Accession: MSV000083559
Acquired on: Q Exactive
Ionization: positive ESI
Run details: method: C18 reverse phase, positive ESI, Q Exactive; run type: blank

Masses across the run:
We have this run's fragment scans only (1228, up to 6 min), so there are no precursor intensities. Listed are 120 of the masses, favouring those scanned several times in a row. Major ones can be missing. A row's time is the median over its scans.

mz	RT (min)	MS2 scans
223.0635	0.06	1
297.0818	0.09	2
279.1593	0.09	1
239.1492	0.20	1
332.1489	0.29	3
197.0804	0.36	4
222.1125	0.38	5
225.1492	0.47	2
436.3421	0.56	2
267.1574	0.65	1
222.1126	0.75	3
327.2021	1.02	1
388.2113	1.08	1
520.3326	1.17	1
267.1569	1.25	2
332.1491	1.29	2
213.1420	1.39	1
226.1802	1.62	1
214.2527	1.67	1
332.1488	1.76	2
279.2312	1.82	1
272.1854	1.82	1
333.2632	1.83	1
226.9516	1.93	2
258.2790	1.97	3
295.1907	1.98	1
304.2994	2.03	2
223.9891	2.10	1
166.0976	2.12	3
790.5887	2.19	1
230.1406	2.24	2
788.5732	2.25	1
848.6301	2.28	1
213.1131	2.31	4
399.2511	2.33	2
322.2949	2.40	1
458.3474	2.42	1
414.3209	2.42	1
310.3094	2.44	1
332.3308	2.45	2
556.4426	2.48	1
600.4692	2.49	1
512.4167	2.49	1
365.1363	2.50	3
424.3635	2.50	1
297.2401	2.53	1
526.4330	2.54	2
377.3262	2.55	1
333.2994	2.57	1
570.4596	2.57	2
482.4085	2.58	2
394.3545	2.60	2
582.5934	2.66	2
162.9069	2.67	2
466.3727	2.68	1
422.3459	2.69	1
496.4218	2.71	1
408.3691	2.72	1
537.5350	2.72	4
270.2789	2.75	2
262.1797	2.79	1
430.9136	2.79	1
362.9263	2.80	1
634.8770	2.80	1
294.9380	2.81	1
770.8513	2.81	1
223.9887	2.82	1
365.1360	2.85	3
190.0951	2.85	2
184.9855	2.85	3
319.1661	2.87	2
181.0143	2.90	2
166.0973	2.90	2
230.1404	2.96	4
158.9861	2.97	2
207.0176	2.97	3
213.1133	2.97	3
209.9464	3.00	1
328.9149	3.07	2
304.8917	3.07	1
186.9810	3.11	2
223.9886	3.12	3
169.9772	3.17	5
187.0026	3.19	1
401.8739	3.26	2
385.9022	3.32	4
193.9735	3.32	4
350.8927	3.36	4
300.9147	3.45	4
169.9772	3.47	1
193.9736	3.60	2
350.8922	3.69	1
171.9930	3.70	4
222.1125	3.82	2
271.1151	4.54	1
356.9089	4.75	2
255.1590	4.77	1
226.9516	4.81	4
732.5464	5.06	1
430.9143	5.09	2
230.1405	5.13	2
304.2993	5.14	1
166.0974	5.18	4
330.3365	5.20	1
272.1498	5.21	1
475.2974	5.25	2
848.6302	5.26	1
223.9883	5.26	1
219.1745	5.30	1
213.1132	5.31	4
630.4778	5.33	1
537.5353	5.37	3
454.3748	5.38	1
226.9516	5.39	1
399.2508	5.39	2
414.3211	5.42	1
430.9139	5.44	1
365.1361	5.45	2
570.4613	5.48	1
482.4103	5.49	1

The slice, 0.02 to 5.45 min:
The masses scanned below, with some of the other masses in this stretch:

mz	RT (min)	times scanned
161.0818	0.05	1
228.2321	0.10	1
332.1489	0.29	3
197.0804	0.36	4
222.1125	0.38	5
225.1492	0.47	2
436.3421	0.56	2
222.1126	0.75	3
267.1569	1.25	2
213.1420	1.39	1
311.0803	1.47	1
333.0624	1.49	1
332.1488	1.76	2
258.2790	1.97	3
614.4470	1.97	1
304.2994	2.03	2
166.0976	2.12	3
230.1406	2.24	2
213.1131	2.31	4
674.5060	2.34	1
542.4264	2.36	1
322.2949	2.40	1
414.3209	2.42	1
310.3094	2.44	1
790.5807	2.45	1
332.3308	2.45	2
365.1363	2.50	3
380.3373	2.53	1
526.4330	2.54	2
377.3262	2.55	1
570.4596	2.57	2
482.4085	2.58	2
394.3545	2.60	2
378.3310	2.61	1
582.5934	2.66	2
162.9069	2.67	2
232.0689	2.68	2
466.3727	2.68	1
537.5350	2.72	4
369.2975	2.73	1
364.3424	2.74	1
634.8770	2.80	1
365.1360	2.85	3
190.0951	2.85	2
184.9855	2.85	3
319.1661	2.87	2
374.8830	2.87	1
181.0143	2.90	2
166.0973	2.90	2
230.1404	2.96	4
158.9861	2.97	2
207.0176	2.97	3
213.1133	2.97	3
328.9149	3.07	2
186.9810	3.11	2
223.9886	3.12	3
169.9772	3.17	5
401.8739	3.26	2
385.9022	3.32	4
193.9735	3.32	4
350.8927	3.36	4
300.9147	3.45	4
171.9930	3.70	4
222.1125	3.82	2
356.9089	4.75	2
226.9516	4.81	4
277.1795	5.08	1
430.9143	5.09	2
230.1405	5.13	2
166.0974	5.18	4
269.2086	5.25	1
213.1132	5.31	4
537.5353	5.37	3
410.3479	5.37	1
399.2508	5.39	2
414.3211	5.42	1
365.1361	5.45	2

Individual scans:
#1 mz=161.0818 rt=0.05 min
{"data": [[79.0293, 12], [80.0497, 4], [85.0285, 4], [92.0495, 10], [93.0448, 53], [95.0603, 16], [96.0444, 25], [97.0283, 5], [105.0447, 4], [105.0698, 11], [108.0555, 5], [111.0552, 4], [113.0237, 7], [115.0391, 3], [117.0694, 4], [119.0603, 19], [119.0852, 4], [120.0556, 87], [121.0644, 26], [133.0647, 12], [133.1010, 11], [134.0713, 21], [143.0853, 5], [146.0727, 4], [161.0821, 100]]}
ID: Composition C8H9N4+; not identified further.
Assigned peaks:
  m/z 161.0821 precursor
  m/z 134.0713 C7H8N3+
  m/z 121.0644 C6H7N3+•
  m/z 120.0556 C6H6N3+
  m/z 119.0603 C7H7N2+
  m/z 108.0555 C5H6N3+
  m/z 105.0447 C6H5N2+
  m/z 95.0603 C5H7N2+
  m/z 93.0448 C5H5N2+
  m/z 92.0495 C6H6N+
  m/z 80.0497 C5H6N+
  m/z 79.0293 C4H3N2+

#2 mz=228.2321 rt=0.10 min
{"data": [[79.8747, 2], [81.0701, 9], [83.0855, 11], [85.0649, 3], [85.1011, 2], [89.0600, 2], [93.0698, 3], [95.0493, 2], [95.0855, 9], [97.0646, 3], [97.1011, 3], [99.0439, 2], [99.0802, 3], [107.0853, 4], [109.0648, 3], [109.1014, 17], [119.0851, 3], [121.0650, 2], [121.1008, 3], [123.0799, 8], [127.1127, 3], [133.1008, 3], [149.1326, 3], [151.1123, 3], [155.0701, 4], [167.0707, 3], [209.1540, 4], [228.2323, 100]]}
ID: Composition C14H30NO+; not identified further.
Assigned peaks:
  m/z 228.2323 precursor
  m/z 127.1127 C8H15O+
  m/z 121.1008 C9H13+
  m/z 109.1014 C8H13+
  m/z 107.0853 C8H11+
  m/z 99.0802 C6H11O+
  m/z 97.1011 C7H13+
  m/z 97.0646 C6H9O+
  m/z 95.0855 C7H11+
  m/z 93.0698 C7H9+
  m/z 85.1011 C6H13+
  m/z 85.0649 C5H9O+
  m/z 83.0855 C6H11+
  m/z 81.0701 C6H9+

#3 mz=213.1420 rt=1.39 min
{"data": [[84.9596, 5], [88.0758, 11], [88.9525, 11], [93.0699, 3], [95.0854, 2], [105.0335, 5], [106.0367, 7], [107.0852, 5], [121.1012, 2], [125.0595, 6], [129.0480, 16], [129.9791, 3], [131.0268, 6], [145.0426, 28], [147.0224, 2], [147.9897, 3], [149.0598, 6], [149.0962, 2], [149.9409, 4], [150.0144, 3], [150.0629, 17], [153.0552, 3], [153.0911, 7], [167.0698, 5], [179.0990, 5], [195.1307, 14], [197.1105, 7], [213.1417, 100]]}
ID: Losses from the precursor: H2O to 195.1307. Small ions: 121.1012 C9H13+, 107.0852 C8H11+, 95.0854 C7H11+, 93.0699 C7H9+.

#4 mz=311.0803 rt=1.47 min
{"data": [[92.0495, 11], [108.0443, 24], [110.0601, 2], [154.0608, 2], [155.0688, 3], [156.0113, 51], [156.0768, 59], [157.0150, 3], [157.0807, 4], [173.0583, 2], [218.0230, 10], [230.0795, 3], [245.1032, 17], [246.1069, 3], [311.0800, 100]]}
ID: Level 2: Sulfadimethoxine | C12H14N4O4S | [M+H]+ | COc1cc(NS(=O)(=O)c2ccc(N)cc2)nc(OC)n1 The spectrum does not separate it from Sulfadoxine (COc1ncnc(NS(=O)(=O)c2ccc(N)cc2)c1OC).
Assigned peaks:
  m/z 311.0800 precursor
  m/z 245.1032 C12H13N4O2+
  m/z 218.0230 C6H8N3O4S+
  m/z 156.0768 C6H10N3O2+
  m/z 156.0113 C6H6NO2S+
  m/z 154.0608 C6H8N3O2+
  m/z 110.0601 C6H8NO+
  m/z 108.0443 C6H6NO+
  m/z 92.0495 C6H6N+

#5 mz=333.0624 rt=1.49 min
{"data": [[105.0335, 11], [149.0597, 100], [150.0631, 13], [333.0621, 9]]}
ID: Appears at about the same time as scan 4, and the two masses fit one molecule, C12H14N4O4S, as [M+H]+ there and [M+Na]+ here. Likely Sulfadimethoxine, COc1cc(NS(=O)(=O)c2ccc(N)cc2)nc(OC)n1 (C12H14N4O4S, [M+Na]+). Another ion of the same compound would help confirm this.
Assigned peaks:
  m/z 333.0621 precursor
  m/z 149.0597 C9H9O2+
  m/z 105.0335 C7H5O+

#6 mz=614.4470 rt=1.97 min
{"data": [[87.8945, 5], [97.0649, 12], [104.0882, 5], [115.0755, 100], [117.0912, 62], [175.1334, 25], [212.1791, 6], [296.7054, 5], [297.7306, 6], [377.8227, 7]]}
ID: Tentative composition C30H64NO11+.
Assigned peaks:
  m/z 175.1334 C9H19O3+
  m/z 117.0912 C6H13O2+
  m/z 115.0755 C6H11O2+
  m/z 97.0649 C6H9O+

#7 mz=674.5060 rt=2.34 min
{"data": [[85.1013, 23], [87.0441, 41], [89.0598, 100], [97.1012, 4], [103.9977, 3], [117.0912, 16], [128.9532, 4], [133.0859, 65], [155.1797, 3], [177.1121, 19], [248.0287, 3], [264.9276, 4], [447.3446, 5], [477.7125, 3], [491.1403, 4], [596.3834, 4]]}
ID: Tentatively CCCCCCCCCCCOCCOCCOCCOCCOCCOCCOCCOCCOCCOCCOCCO or a related isomer (C33H68O12, [M+NH4]+). Class: Organooxygen compounds.
Assigned peaks:
  m/z 177.1121 C8H17O4+
  m/z 133.0859 C6H13O3+
  m/z 117.0912 C6H13O2+
  m/z 89.0598 C4H9O2+
  m/z 87.0441 C4H7O2+
  m/z 85.1013 C6H13+

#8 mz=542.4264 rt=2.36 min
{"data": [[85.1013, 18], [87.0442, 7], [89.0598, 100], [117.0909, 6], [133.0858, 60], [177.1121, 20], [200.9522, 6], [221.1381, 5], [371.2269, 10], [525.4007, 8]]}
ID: Level 3: related to the [M+NH4]+ ion of Polidocanol, CCCCCCCCCCCCOCCOCCOCCOCCOCCOCCOCCOCCOCCO, with -C3H6O (-58.0419 Da). Likely C27H56O9, observed as [M+NH4]+. The scaffold is a hypothesis.
Assigned peaks:
  m/z 525.4007 C27H57O9+
  m/z 371.2269 C16H35O9+
  m/z 221.1381 C10H21O5+
  m/z 177.1121 C8H17O4+
  m/z 133.0858 C6H13O3+
  m/z 117.0909 C6H13O2+
  m/z 89.0598 C4H9O2+
  m/z 87.0442 C4H7O2+
  m/z 85.1013 C6H13+

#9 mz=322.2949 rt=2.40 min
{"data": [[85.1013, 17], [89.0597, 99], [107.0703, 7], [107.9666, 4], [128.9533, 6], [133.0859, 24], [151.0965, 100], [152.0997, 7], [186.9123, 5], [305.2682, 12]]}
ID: C17H40NO4+; most likely C17H36O4 as [M+NH4]+. No structure assigned. Class: Organooxygen compounds.
Assigned peaks:
  m/z 305.2682 C17H37O4+
  m/z 151.0965 C6H15O4+
  m/z 107.0703 C4H11O3+
  m/z 85.1013 C6H13+
Candidates for C17H36O4 [M+NH4]+, with the chance of each:
  2-[2-(2-undecoxyethoxy)ethoxy]ethanol, CCCCCCCCCCCOCCOCCOCCO: 0.51
  2-[2-[2-(9-methyldecoxy)ethoxy]ethoxy]ethanol, CC(C)CCCCCCCCOCCOCCOCCO: 0.07
  other: 0.42

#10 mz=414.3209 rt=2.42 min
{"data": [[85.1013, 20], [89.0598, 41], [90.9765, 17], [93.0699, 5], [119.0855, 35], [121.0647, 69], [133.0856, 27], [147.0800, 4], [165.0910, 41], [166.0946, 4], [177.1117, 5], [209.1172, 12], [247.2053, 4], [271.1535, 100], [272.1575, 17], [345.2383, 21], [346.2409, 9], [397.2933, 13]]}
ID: C23H44NO5+; most likely C23H40O5 as [M+NH4]+. No structure assigned.
Assigned peaks:
  m/z 397.2933 C23H41O5+
  m/z 271.1535 C14H23O5+
  m/z 209.1172 C12H17O3+
  m/z 165.0910 C10H13O2+
  m/z 121.0647 C8H9O+
  m/z 119.0855 C9H11+
  m/z 93.0699 C7H9+
  m/z 85.1013 C6H13+

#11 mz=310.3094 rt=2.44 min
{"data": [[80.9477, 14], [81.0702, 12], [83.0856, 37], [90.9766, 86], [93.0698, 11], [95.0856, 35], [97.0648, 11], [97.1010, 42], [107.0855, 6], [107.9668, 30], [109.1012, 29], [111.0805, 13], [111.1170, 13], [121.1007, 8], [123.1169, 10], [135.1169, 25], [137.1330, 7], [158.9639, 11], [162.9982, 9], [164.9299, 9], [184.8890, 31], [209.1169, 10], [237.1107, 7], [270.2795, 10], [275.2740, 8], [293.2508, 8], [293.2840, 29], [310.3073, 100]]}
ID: Losses from the precursor: NH3 to 293.2840. Small ions: 137.1330 C10H17+, 123.1169 C9H15+, 111.1170 C8H15+, 109.1012 C8H13+, 107.0855 C8H11+, 97.1010 C7H13+, 95.0856 C7H11+, 93.0698 C7H9+, 83.0856 C6H11+, 81.0702 C6H9+.

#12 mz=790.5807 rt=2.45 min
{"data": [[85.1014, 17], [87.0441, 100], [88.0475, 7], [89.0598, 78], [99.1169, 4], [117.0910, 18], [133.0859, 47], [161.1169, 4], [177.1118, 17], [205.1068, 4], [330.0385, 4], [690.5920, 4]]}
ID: Small ions: 89.0598 C4H9O2+, 87.0441 C4H7O2+, 85.1014 C6H13+. Often a marker: 89.0598 (polyethylene glycol unit); isomers are possible.

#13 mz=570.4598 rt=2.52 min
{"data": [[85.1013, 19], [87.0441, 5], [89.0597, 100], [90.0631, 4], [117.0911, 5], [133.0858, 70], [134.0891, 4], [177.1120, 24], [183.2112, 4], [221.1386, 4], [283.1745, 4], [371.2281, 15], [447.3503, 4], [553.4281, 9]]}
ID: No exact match. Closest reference: Polidocanol, CCCCCCCCCCCCOCCOCCOCCOCCOCCOCCOCCOCCOCCO ([M+NH4]+ 600.4681), shifted by -30.0106 (-CH2O). Likely C29H60O9, observed as [M+NH4]+. The scaffold is a hypothesis.
Assigned peaks:
  m/z 553.4281 C29H61O9+
  m/z 371.2281 C16H35O9+
  m/z 283.1745 C12H27O7+
  m/z 221.1386 C10H21O5+
  m/z 183.2112 C13H27+
  m/z 177.1120 C8H17O4+
  m/z 133.0858 C6H13O3+
  m/z 117.0911 C6H13O2+
  m/z 89.0597 C4H9O2+
  m/z 87.0441 C4H7O2+
  m/z 85.1013 C6H13+

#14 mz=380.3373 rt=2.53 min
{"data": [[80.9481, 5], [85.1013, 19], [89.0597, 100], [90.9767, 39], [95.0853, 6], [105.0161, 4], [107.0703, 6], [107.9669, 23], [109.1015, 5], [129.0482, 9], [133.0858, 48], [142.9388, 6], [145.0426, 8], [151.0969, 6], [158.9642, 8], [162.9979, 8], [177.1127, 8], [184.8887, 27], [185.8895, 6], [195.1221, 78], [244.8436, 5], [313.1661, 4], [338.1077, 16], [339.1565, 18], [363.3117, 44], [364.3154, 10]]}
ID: 3,6,9,12-Tetraoxatetracosan-1-ol, CCCCCCCCCCCCOCCOCCOCCOCCO or a close isomer (C20H42O5, [M+NH4]+). Class: Organooxygen compounds.
Assigned peaks:
  m/z 363.3117 C20H43O5+
  m/z 195.1221 C8H19O5+
  m/z 151.0969 C6H15O4+
  m/z 109.1015 C8H13+
  m/z 107.0703 C4H11O3+
  m/z 95.0853 C7H11+
  m/z 85.1013 C6H13+
Candidates for C20H42O5 [M+NH4]+, with the chance of each:
  3,6,9,12-Tetraoxatetracosan-1-ol, CCCCCCCCCCCCOCCOCCOCCOCCO: 0.40
  other: 0.60

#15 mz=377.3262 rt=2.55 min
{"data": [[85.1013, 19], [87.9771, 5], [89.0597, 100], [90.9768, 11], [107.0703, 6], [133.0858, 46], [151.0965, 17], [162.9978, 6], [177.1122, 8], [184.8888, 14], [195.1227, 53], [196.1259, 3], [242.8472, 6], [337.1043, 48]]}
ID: C21H45O5+; most likely C21H44O5 as [M+H]+. No structure assigned. Class: Organooxygen compounds.
Assigned peaks:
  m/z 195.1227 C8H19O5+
  m/z 151.0965 C6H15O4+
  m/z 107.0703 C4H11O3+
  m/z 85.1013 C6H13+
Candidates for C21H44O5 [M+H]+, with the chance of each:
  2-[2-[2-(2-tridecoxyethoxy)ethoxy]ethoxy]ethanol, CCCCCCCCCCCCCOCCOCCOCCOCCO: 0.46
  2-[2-[2-[2-(11-methyldodecoxy)ethoxy]ethoxy]ethoxy]ethanol, CC(C)CCCCCCCCCCOCCOCCOCCOCCO: 0.03
  other: 0.51

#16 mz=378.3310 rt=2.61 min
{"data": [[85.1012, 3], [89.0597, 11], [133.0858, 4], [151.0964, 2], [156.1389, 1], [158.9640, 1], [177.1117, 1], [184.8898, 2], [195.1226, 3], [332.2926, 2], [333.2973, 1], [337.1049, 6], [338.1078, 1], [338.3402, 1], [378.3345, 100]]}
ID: Tentative composition C21H45O5+. The selected precursor is its M+1 isotope peak.

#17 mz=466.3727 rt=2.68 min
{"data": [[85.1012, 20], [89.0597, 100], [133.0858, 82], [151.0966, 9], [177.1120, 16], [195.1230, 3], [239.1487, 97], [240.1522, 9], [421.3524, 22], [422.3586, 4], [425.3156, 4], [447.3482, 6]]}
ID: C24H52NO7+; most likely C24H48O7 as [M+NH4]+. No structure assigned. Class: Carboxylic acids and derivatives.
Assigned peaks:
  m/z 421.3524 C23H49O6+
  m/z 239.1487 C10H23O6+
  m/z 151.0966 C6H15O4+
  m/z 85.1012 C6H13+

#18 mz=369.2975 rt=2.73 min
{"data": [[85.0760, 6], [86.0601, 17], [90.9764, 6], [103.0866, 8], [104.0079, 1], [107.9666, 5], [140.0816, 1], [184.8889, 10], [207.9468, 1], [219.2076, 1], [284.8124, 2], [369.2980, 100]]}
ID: Composition C20H42NaO4+; not identified further. Another ion of the same compound would help confirm this.

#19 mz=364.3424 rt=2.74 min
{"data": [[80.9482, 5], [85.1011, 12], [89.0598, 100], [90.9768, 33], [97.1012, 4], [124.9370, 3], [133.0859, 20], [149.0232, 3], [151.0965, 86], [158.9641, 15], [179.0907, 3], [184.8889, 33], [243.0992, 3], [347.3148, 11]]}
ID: Tentatively 2-[2-(2-tetradecoxyethoxy)ethoxy]ethanol, CCCCCCCCCCCCCCOCCOCCOCCO or a related isomer (C20H42O4, [M+NH4]+).
Assigned peaks:
  m/z 347.3148 C20H43O4+
  m/z 151.0965 C6H15O4+
  m/z 85.1011 C6H13+

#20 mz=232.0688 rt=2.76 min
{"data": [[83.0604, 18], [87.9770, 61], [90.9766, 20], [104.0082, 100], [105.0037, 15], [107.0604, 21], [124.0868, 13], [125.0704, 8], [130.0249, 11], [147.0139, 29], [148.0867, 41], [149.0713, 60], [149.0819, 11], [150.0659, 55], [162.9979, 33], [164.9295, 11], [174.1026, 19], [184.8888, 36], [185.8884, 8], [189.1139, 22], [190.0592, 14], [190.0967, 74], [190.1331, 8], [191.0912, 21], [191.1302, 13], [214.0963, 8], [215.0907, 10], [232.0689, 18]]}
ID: Losses from the precursor: C2H2O to 190.0592. Small ions: 107.0604 C6H7N2+, 83.0604 C4H7N2+.

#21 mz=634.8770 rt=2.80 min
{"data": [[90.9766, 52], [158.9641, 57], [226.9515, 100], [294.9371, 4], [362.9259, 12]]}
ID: Likely salt cluster ion.

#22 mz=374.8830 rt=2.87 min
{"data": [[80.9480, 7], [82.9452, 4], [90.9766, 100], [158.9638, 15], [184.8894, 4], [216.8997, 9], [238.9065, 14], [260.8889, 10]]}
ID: Likely inorganic or metal-containing ion.

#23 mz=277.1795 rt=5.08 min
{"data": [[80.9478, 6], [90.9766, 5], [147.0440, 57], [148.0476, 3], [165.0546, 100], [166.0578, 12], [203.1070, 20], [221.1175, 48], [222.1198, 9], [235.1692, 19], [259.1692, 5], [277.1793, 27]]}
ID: Tentatively 3,5-Di-tert-butyl-4-hydroxycinnamic acid, (E)-, CC(C)(C)c1cc(C=CC(=O)O)cc(C(C)(C)C)c1O or a related isomer (C17H24O3, [M+H]+).
Assigned peaks:
  m/z 277.1793 precursor
  m/z 259.1692 C17H23O2+
  m/z 235.1692 C15H23O2+
  m/z 221.1175 C13H17O3+
  m/z 203.1070 C13H15O2+
  m/z 165.0546 C9H9O3+
  m/z 147.0440 C9H7O2+
Candidates for C17H24O3 [M+H]+, with the chance of each:
  3,5-Di-tert-butyl-4-hydroxycinnamic acid, (E)-, CC(C)(C)c1cc(C=CC(=O)O)cc(C(C)(C)C)c1O: 0.40
  6,8-ditert-butyl-2-hydroxy-2,3-dihydrochromen-4-one, CC(C)(C)c1cc2c(c(C(C)(C)C)c1)OC(O)CC2=O: 0.04
  other: 0.56

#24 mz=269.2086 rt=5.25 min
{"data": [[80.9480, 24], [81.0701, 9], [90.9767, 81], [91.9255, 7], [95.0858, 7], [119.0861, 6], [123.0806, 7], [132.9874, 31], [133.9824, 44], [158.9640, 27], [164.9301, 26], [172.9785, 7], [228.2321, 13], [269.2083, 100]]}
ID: Likely inorganic or metal-containing ion.

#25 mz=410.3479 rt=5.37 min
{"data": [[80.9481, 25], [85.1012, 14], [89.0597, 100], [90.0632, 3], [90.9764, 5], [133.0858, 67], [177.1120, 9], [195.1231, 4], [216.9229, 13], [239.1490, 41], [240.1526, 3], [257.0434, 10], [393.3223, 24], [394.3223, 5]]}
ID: Tentatively 2-[2-[2-[2-(2-undecoxyethoxy)ethoxy]ethoxy]ethoxy]ethanol, CCCCCCCCCCCOCCOCCOCCOCCOCCO or a related isomer (C21H44O6, [M+NH4]+). Class: Organooxygen compounds.
Assigned peaks:
  m/z 393.3223 C21H45O6+
  m/z 239.1490 C10H23O6+
  m/z 85.1012 C6H13+
Candidates for C21H44O6 [M+NH4]+, with the chance of each:
  2-[2-[2-[2-(2-undecoxyethoxy)ethoxy]ethoxy]ethoxy]ethanol, CCCCCCCCCCCOCCOCCOCCOCCOCCO: 0.38
  CC(C)CCCCCCCCOCCOCCOCCOCCOCCO: 0.05
  other: 0.57

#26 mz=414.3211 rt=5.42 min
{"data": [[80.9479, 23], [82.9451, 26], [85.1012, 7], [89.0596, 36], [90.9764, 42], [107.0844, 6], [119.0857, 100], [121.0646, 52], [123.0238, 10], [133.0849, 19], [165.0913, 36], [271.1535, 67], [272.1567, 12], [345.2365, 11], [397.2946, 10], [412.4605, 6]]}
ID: C23H44NO5+; most likely C23H40O5 as [M+NH4]+. No structure assigned.
Assigned peaks:
  m/z 397.2946 C23H41O5+
  m/z 271.1535 C14H23O5+
  m/z 165.0913 C10H13O2+
  m/z 121.0646 C8H9O+
  m/z 119.0857 C9H11+
  m/z 107.0844 C8H11+
  m/z 85.1012 C6H13+
Candidates for C23H40O5 [M+NH4]+, with the chance of each:
  CCCCCCC(C)(C)c1ccc(OCCOCCOCCOCCO)cc1: 0.13
  nonoxynol 4, CCCCCCCCCc1ccc(OCCOCCOCCOCCO)cc1: 0.10
  other: 0.77

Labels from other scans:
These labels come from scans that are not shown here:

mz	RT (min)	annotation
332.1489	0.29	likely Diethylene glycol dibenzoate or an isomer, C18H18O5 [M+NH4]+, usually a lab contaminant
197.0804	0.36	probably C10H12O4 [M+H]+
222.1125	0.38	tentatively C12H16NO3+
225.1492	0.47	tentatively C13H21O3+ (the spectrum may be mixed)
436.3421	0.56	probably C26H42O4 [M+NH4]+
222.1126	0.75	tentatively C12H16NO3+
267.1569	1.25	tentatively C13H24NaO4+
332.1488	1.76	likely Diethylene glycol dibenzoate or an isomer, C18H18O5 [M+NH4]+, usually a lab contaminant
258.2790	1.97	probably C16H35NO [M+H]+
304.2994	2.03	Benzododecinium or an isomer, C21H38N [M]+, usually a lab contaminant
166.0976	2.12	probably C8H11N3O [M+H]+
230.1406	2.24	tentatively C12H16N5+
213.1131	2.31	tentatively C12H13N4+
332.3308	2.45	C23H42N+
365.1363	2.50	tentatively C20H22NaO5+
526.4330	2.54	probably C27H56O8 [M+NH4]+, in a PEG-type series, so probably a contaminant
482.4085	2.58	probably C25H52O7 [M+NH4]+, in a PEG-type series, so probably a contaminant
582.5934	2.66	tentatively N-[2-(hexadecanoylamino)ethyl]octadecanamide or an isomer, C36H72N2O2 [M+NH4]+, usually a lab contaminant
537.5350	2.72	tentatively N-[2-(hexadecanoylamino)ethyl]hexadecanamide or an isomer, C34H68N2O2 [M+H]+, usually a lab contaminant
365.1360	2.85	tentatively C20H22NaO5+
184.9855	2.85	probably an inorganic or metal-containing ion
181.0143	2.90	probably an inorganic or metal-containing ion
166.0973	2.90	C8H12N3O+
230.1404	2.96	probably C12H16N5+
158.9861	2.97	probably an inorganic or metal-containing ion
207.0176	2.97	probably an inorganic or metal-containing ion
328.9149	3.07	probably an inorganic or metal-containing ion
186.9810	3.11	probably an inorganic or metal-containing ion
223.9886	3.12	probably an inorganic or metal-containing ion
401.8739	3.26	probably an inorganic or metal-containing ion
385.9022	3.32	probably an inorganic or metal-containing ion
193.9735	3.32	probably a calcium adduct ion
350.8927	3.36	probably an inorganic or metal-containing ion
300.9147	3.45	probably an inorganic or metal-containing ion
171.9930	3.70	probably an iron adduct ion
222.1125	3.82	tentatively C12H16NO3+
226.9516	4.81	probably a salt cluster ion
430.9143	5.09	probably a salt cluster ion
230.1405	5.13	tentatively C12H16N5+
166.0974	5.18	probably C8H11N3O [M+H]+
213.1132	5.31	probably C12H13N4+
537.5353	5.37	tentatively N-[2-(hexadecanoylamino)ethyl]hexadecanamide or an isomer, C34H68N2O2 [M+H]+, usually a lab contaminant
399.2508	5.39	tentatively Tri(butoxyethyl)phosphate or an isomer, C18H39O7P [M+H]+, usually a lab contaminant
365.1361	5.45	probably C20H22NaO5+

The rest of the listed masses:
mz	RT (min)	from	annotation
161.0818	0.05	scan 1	C8H9N4+
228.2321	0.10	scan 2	C14H30NO+
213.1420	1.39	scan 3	unassigned
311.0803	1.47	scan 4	putatively Sulfadimethoxine or an isomer, C12H14N4O4S [M+H]+, often an added standard
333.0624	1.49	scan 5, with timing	probably [M+Na]+ of the molecule that gives 311.0803 (putatively Sulfadimethoxine or an isomer), often an added standard
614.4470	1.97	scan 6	tentatively C30H64NO11+
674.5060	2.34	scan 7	tentatively CCCCCCCCCCCOCCOCCOCCOCCOCCOCCOCCOCCOCCOCCOCCO or an isomer, C33H68O12 [M+NH4]+, usually a lab contaminant
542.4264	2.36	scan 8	probably C27H56O9 [M+NH4]+
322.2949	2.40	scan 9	probably C17H36O4 [M+NH4]+
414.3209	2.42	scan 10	probably C23H40O5 [M+NH4]+
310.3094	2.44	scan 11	unassigned
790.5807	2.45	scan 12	unassigned
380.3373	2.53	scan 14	3,6,9,12-Tetraoxatetracosan-1-ol or an isomer, C20H42O5 [M+NH4]+, usually a lab contaminant
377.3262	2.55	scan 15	probably C21H44O5 [M+H]+
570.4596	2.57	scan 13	probably C29H60O9 [M+NH4]+, in a PEG-type series, so probably a contaminant
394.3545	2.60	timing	probably [M+NH4]+ of the molecule that gives 377.3262 (C21H44O5)
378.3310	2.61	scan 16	perhaps an isotope peak of C21H45O5+
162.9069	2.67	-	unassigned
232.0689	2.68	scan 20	unassigned
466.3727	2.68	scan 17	probably C24H48O7 [M+NH4]+, in a PEG-type series, so probably a contaminant
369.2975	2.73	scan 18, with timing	probably [M+Na]+ of the molecule that gives 364.3424 (tentatively 2-[2-(2-tetradecoxyethoxy)ethoxy]ethanol or an isomer), usually a lab contaminant
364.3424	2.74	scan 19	tentatively 2-[2-(2-tetradecoxyethoxy)ethoxy]ethanol or an isomer, C20H42O4 [M+NH4]+, usually a lab contaminant
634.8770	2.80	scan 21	probably a salt cluster ion
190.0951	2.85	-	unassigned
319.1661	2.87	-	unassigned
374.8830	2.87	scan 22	probably an inorganic or metal-containing ion
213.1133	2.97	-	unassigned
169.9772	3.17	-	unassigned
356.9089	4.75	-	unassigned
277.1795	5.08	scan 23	tentatively 3,5-Di-tert-butyl-4-hydroxycinnamic acid, (E)- or an isomer, C17H24O3 [M+H]+, usually a lab contaminant
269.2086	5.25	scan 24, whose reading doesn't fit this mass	unassigned
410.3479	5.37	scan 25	tentatively 2-[2-[2-[2-(2-undecoxyethoxy)ethoxy]ethoxy]ethoxy]ethanol or an isomer, C21H44O6 [M+NH4]+, usually a lab contaminant
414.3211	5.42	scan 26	probably C23H40O5 [M+NH4]+

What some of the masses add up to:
- At 1.47 min, 2 masses probably come from one molecule, putatively Sulfadimethoxine or an isomer (C12H14N4O4S), often an added standard: 311.0803 [M+H]+ and 333.0624 [M+Na]+.
- At 2.55 min, 2 masses probably come from one molecule, C21H44O5: 377.3262 [M+H]+ and 394.3545 [M+NH4]+.
- At 2.74 min, 2 masses probably come from one molecule, tentatively 2-[2-(2-tetradecoxyethoxy)ethoxy]ethanol or an isomer (C20H42O4), usually a lab contaminant: 364.3424 [M+NH4]+ and 369.2975 [M+Na]+.